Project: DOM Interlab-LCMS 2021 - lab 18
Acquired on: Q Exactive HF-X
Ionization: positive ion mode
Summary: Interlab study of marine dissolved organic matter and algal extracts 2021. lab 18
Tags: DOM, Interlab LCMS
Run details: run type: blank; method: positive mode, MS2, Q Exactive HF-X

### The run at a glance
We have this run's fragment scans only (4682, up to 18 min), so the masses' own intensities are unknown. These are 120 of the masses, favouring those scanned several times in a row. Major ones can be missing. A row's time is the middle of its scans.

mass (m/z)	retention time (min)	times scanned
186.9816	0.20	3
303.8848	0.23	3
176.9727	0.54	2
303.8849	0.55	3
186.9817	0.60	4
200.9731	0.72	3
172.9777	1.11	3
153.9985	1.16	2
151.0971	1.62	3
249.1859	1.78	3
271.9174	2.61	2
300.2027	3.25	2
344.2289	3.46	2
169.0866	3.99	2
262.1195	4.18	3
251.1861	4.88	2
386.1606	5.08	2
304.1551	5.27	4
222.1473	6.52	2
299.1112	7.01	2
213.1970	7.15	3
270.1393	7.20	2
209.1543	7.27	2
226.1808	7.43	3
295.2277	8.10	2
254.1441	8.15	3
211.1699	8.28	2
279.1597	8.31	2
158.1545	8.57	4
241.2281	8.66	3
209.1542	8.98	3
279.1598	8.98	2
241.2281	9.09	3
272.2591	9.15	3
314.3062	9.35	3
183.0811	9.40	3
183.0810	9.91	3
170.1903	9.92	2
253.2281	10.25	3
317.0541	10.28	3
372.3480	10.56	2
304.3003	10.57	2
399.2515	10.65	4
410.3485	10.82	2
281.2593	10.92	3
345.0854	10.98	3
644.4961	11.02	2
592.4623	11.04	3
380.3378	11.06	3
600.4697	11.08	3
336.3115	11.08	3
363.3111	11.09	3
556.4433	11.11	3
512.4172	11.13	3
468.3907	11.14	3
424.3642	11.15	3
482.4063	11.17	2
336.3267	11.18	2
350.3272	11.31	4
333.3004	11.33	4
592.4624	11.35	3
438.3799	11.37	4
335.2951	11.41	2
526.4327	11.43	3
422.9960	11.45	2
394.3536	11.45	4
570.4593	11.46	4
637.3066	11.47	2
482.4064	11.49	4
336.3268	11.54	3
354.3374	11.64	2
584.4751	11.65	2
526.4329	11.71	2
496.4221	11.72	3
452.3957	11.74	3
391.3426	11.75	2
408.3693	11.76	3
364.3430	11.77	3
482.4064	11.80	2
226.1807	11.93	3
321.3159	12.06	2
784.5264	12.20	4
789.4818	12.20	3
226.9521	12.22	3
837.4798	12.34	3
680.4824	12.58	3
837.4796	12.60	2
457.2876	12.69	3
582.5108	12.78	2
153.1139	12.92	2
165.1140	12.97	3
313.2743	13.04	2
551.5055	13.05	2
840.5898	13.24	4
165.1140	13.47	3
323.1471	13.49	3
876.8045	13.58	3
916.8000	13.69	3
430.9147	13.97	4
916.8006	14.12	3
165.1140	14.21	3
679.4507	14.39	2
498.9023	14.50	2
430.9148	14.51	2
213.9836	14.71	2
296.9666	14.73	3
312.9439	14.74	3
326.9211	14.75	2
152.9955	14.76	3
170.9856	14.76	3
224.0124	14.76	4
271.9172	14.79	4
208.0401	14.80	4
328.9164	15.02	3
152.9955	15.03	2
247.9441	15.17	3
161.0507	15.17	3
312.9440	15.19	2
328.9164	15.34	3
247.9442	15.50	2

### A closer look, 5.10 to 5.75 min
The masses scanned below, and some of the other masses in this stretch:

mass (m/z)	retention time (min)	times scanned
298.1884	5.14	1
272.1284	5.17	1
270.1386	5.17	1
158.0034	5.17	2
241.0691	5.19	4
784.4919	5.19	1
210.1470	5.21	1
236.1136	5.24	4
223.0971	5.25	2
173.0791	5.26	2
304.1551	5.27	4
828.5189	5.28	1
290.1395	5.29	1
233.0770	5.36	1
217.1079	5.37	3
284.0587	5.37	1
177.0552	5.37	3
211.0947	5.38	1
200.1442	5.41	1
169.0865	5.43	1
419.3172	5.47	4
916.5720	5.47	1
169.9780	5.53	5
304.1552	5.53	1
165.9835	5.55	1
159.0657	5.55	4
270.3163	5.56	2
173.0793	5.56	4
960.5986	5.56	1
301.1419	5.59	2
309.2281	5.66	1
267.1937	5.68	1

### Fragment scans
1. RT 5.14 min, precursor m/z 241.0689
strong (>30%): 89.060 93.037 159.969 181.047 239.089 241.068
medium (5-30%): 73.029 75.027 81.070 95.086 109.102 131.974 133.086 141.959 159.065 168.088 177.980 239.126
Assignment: Neutral losses: C2H4O2 to 181.047. Fragments: 181.047 C7H10NaO4+, 89.060 C4H9O2+. Tentatively triacetin, CC(=O)OCC(COC(C)=O)OC(C)=O or a related isomer (C9H14O6, [M+Na]+).

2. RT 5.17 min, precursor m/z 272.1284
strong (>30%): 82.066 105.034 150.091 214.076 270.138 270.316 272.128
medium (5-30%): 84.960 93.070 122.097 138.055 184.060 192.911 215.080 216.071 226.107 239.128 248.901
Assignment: Low-mass fragments fit 138.055 C7H8NO2+, 122.097 C8H12N+, 93.070 C7H9+, 82.066 C5H8N+. Formula: undetermined. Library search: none.

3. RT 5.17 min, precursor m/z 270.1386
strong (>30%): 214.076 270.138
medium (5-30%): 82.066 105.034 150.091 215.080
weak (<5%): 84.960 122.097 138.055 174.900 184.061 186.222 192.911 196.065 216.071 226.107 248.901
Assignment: Neutral losses: C4H8 to 214.076. Low-mass fragments fit 82.066 C5H8N+. Formula: undetermined. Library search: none.

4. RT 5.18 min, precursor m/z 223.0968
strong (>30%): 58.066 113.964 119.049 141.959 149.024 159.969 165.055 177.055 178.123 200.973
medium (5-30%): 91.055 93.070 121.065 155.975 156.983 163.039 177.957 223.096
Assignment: Neutral losses: C2H6O to 177.055, C5H8O4 to 91.055. Assigned ions: 165.055 C9H9O3+, 149.024 C8H5O3+, 119.049 C8H7O+. Likely formula C12H14O4 ([M+H]+, ion C12H15O4+).

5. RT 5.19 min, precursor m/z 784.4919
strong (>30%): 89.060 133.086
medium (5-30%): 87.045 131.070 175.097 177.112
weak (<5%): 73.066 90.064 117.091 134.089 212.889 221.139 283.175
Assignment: Fragments: 177.112 C8H17O4+, 133.086 C6H13O3+, 89.060 C4H9O2+, 87.045 C4H7O2+. Likely HO-PEG17-OH, OCCOCCOCCOCCOCCOCCOCCOCCOCCOCCOCCOCCOCCOCCOCCOCCOCCO (C34H70O18, [M+NH4]+). (p = 0.87).
Structure candidates for C34H70O18 [M+NH4]+, most likely first: HO-PEG17-OH, OCCOCCOCCOCCOCCOCCOCCOCCOCCOCCOCCOCCOCCOCCOCCOCCOCCO 87% | other 13%

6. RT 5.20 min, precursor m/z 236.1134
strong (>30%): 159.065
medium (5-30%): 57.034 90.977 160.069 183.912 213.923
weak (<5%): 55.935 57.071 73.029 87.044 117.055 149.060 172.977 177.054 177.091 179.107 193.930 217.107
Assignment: Assigned ions: 159.065 C7H11O4+, 57.034 C3H5O+. Tentatively triacetin, CC(=O)OCC(COC(C)=O)OC(C)=O or a related isomer (C9H14O6, [M+NH4]+). (p = 0.66).
Structure candidates for C9H14O6 [M+NH4]+, most likely first: triacetin, CC(=O)OCC(COC(C)=O)OC(C)=O 46% | other 54%

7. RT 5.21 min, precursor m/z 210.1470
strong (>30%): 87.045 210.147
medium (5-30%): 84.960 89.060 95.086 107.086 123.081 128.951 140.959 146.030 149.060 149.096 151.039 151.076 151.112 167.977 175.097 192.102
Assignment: Low-mass fragments fit 89.060 C4H9O2+, 87.045 C4H7O2+. Commonly read as 89.060 (polyethylene glycol unit), though other structures fit. Formula: undetermined. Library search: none.

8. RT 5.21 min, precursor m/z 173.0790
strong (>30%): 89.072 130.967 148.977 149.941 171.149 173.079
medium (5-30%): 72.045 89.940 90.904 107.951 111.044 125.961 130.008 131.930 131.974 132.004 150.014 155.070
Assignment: Tentative composition C6H14NaO4+. This spectrum alone may not be enough to confirm it. Much of the strong signal is not assigned to this ion.

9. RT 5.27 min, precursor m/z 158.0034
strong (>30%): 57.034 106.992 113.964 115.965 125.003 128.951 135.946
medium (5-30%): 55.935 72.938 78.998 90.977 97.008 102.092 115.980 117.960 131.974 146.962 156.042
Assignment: Reads as inorganic or metal-containing ion. (p = 0.80)

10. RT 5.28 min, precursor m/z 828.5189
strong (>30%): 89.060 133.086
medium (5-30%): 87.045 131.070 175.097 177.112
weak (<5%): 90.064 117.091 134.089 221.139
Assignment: Fragment formulas: 177.112 C8H17O4+, 133.086 C6H13O3+, 89.060 C4H9O2+, 87.045 C4H7O2+. Likely OCCOCCOCCOCCOCCOCCOCCOCCOCCOCCOCCOCCOCCOCCOCCOCCOCCOCCO (C36H74O19, [M+NH4]+). (p = 0.70).
Structure candidates for C36H74O19 [M+NH4]+, most likely first: OCCOCCOCCOCCOCCOCCOCCOCCOCCOCCOCCOCCOCCOCCOCCOCCOCCOCCO 70% | other 30%

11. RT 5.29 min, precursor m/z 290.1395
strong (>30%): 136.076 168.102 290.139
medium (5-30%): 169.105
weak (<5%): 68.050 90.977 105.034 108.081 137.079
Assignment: Fragment formulas: 168.102 C9H14NO2+, 136.076 C8H10NO+, 108.081 C7H10N+, 105.034 C7H5O+, 68.050 C4H6N+. Level 2: Norcocaine | C16H19NO4 | [M+H]+ | COC(=O)C1C2CCC(CC1OC(=O)c1ccccc1)N2

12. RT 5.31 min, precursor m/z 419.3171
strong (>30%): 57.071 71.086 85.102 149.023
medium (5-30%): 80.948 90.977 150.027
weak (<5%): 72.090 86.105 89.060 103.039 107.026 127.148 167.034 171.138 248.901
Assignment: Likely formula C26H42O4 ([M+H]+, ion C26H43O4+). (p = 0.97)

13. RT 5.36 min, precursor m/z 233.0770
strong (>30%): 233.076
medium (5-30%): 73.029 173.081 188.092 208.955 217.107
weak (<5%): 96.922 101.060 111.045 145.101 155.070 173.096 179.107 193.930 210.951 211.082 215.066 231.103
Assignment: Neutral losses: H2O to 215.066. Low-mass fragments fit 155.070 C8H11O3+, 111.045 C6H7O2+, 101.060 C5H9O2+, 73.029 C3H5O2+. Formula: undetermined. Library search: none.

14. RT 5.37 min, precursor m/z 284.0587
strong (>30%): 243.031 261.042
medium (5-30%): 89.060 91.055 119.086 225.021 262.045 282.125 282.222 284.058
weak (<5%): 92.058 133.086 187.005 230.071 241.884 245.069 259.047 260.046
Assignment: Low-mass fragments fit 119.086 C9H11+, 91.055 C7H7+, 89.060 C4H9O2+. Commonly read as 91.055 (benzyl or tropylium), though other structures fit. Formula: undetermined. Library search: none.

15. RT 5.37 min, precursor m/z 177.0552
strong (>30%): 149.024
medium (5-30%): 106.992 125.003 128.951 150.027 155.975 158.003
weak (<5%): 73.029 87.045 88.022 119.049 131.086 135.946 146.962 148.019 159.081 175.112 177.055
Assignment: Neutral losses: C2H4 to 149.024. Fragments: 149.024 C8H5O3+, 119.049 C8H7O+. Tentative composition C10H9O3+. Possibly formed in the source. (p = 0.76)

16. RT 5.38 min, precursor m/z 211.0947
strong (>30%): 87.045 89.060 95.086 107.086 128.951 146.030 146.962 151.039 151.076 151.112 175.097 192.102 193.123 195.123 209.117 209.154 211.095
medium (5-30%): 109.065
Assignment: Tentative composition C9H16NaO4+. This spectrum alone may not be enough to confirm it. (p = 0.72)

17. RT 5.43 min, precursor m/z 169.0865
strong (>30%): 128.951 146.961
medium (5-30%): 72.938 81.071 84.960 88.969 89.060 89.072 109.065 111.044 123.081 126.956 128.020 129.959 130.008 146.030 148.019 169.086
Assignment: Neutral losses: CH2O2 to 123.081, C2H4O2 to 109.065. Assigned product ions: 123.081 C8H11O+, 109.065 C7H9O+. Likely formula C9H12O3 ([M+H]+, ion C9H13O3+). Much of the strong signal is not assigned to this ion.

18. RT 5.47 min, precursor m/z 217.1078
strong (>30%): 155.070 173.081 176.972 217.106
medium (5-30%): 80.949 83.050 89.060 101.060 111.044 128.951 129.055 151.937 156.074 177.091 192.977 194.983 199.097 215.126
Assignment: Neutral losses: H2O to 199.097. Low-mass fragments fit 129.055 C6H9O3+, 111.044 C6H7O2+, 101.060 C5H9O2+, 89.060 C4H9O2+, 83.050 C5H7O+. Formula: undetermined. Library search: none.

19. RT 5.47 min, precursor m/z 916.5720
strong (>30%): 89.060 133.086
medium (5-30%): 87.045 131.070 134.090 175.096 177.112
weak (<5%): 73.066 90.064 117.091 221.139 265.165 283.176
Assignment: Fragment formulas: 177.112 C8H17O4+, 133.086 C6H13O3+, 89.060 C4H9O2+, 87.045 C4H7O2+. Likely OCCOCCOCCOCCOCCOCCOCCOCCOCCOCCOCCOCCOCCOCCOCCOCCOCCOCCOCCOCCO (C40H82O21, [M+NH4]+). (p = 0.77).
Structure candidates for C40H82O21 [M+NH4]+, most likely first: OCCOCCOCCOCCOCCOCCOCCOCCOCCOCCOCCOCCOCCOCCOCCOCCOCCOCCOCCOCCO 77% | other 23%

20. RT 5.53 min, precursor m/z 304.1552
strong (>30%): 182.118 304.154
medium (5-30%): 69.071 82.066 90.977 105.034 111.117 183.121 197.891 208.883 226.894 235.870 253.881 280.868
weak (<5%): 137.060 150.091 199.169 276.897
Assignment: Tentative composition C17H22NO4+. This spectrum alone may not be enough to confirm it. (p = 0.58).
Structure candidates for C17H21NO4 [M+H]+, most likely first: Cocaine, COC(=O)C1C(OC(=O)c2ccccc2)CC2CCC1N2C 39% | other 61%

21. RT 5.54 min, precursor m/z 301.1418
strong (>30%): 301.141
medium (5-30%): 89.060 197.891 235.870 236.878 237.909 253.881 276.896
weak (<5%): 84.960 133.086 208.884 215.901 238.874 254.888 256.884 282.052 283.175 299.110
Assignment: Tentative composition C16H22NaO4+. This spectrum alone may not be enough to confirm it.

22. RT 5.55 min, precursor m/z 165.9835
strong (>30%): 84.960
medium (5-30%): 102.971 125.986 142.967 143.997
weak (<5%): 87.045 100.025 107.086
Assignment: Reads as inorganic or metal-containing ion. (p = 0.80)

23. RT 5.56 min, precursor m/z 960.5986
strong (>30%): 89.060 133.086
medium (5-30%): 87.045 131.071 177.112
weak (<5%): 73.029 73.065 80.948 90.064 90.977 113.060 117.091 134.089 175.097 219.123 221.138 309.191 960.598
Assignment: Peaks explained: 177.112 C8H17O4+, 133.086 C6H13O3+, 89.060 C4H9O2+, 87.045 C4H7O2+. Likely OCCOCCOCCOCCOCCOCCOCCOCCOCCOCCOCCOCCOCCOCCOCCOCCOCCOCCOCCOCCOCCO (C42H86O22, [M+NH4]+). (p = 0.76). Class: Organooxygen compounds.
Structure candidates for C42H86O22 [M+NH4]+, most likely first: OCCOCCOCCOCCOCCOCCOCCOCCOCCOCCOCCOCCOCCOCCOCCOCCOCCOCCOCCOCCOCCO 76% | other 24%

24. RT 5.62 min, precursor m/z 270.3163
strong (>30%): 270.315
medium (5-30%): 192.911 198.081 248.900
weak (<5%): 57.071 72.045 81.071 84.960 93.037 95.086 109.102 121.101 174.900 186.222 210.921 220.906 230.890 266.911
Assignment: Peaks explained: 186.222 C12H28N+, 57.071 C4H9+. Tentative composition C18H40N+.

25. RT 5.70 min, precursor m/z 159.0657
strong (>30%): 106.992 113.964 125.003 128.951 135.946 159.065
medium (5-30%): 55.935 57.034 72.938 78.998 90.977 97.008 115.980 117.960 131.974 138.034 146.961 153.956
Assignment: Ion formula C7H11O4+; adduct and structure open. Possibly formed in the source. Much of the strong signal is not assigned to this ion.

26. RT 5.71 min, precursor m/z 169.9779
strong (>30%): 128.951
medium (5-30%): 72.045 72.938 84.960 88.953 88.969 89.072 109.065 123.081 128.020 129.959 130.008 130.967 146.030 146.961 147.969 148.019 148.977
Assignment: Likely iron adduct ion: FeC4H6N2O2+. (p = 0.97)

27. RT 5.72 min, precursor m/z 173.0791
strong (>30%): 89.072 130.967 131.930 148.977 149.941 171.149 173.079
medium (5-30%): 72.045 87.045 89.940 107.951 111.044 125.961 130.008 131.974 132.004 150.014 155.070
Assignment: Tentative composition C6H14NaO4+. This spectrum alone may not be enough to confirm it. Much of the strong signal is not assigned to this ion.

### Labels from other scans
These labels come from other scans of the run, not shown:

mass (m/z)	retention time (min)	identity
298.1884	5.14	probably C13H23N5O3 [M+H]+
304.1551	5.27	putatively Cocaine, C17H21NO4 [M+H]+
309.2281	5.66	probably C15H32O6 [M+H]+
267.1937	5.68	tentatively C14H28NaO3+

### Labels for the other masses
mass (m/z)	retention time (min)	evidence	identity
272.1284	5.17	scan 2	no label
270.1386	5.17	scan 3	no label
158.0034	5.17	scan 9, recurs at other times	probably an inorganic or metal-containing ion (perhaps background, or a peak's tail)
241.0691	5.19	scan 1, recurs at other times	tentatively triacetin or an isomer, C9H14O6 [M+Na]+ (perhaps background, or a peak's tail)
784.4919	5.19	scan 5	likely HO-PEG17-OH, C34H70O18 [M+NH4]+, usually a lab contaminant
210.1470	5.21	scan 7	no label
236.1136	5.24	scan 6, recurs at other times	tentatively triacetin or an isomer, C9H14O6 [M+NH4]+ (perhaps background, or a peak's tail)
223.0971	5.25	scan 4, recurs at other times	probably C12H14O4 [M+H]+ (perhaps background, or a peak's tail)
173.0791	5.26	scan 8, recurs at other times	tentatively C6H14NaO4+ (the spectrum may be mixed) (perhaps background, or a peak's tail)
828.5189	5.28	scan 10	likely OCCOCCOCCOCCOCCOCCOCCOCCOCCOCCOCCOCCOCCOCCOCCOCCOCCOCCO, C36H74O19 [M+NH4]+, usually a lab contaminant
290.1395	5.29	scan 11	putatively Norcocaine, C16H19NO4 [M+H]+
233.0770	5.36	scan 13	no label
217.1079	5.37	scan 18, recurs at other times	no label (perhaps background, or a peak's tail)
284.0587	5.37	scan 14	no label
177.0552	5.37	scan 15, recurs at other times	tentatively C10H9O3+ (perhaps background, or a peak's tail)
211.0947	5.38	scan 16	tentatively C9H16NaO4+
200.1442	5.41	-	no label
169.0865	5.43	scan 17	probably C9H12O3 [M+H]+ (the spectrum may be mixed)
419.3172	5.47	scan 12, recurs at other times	probably C26H42O4 [M+H]+ (perhaps background, or a peak's tail)
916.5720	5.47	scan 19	likely OCCOCCOCCOCCOCCOCCOCCOCCOCCOCCOCCOCCOCCOCCOCCOCCOCCOCCOCCOCCO, C40H82O21 [M+NH4]+, usually a lab contaminant
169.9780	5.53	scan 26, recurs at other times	probably an iron adduct ion (perhaps background, or a peak's tail)
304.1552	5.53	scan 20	tentatively C17H22NO4+
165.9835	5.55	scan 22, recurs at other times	probably an inorganic or metal-containing ion (perhaps background, or a peak's tail)
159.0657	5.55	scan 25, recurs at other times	probably C7H11O4+ (the spectrum may be mixed) (perhaps background, or a peak's tail)
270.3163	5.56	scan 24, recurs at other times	tentatively C18H40N+ (perhaps background, or a peak's tail)
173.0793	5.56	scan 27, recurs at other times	tentatively C6H14NaO4+ (the spectrum may be mixed) (perhaps background, or a peak's tail)
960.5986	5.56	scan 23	likely OCCOCCOCCOCCOCCOCCOCCOCCOCCOCCOCCOCCOCCOCCOCCOCCOCCOCCOCCOCCOCCO, C42H86O22 [M+NH4]+, usually a lab contaminant
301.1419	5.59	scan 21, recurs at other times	tentatively C16H22NaO4+ (perhaps background, or a peak's tail)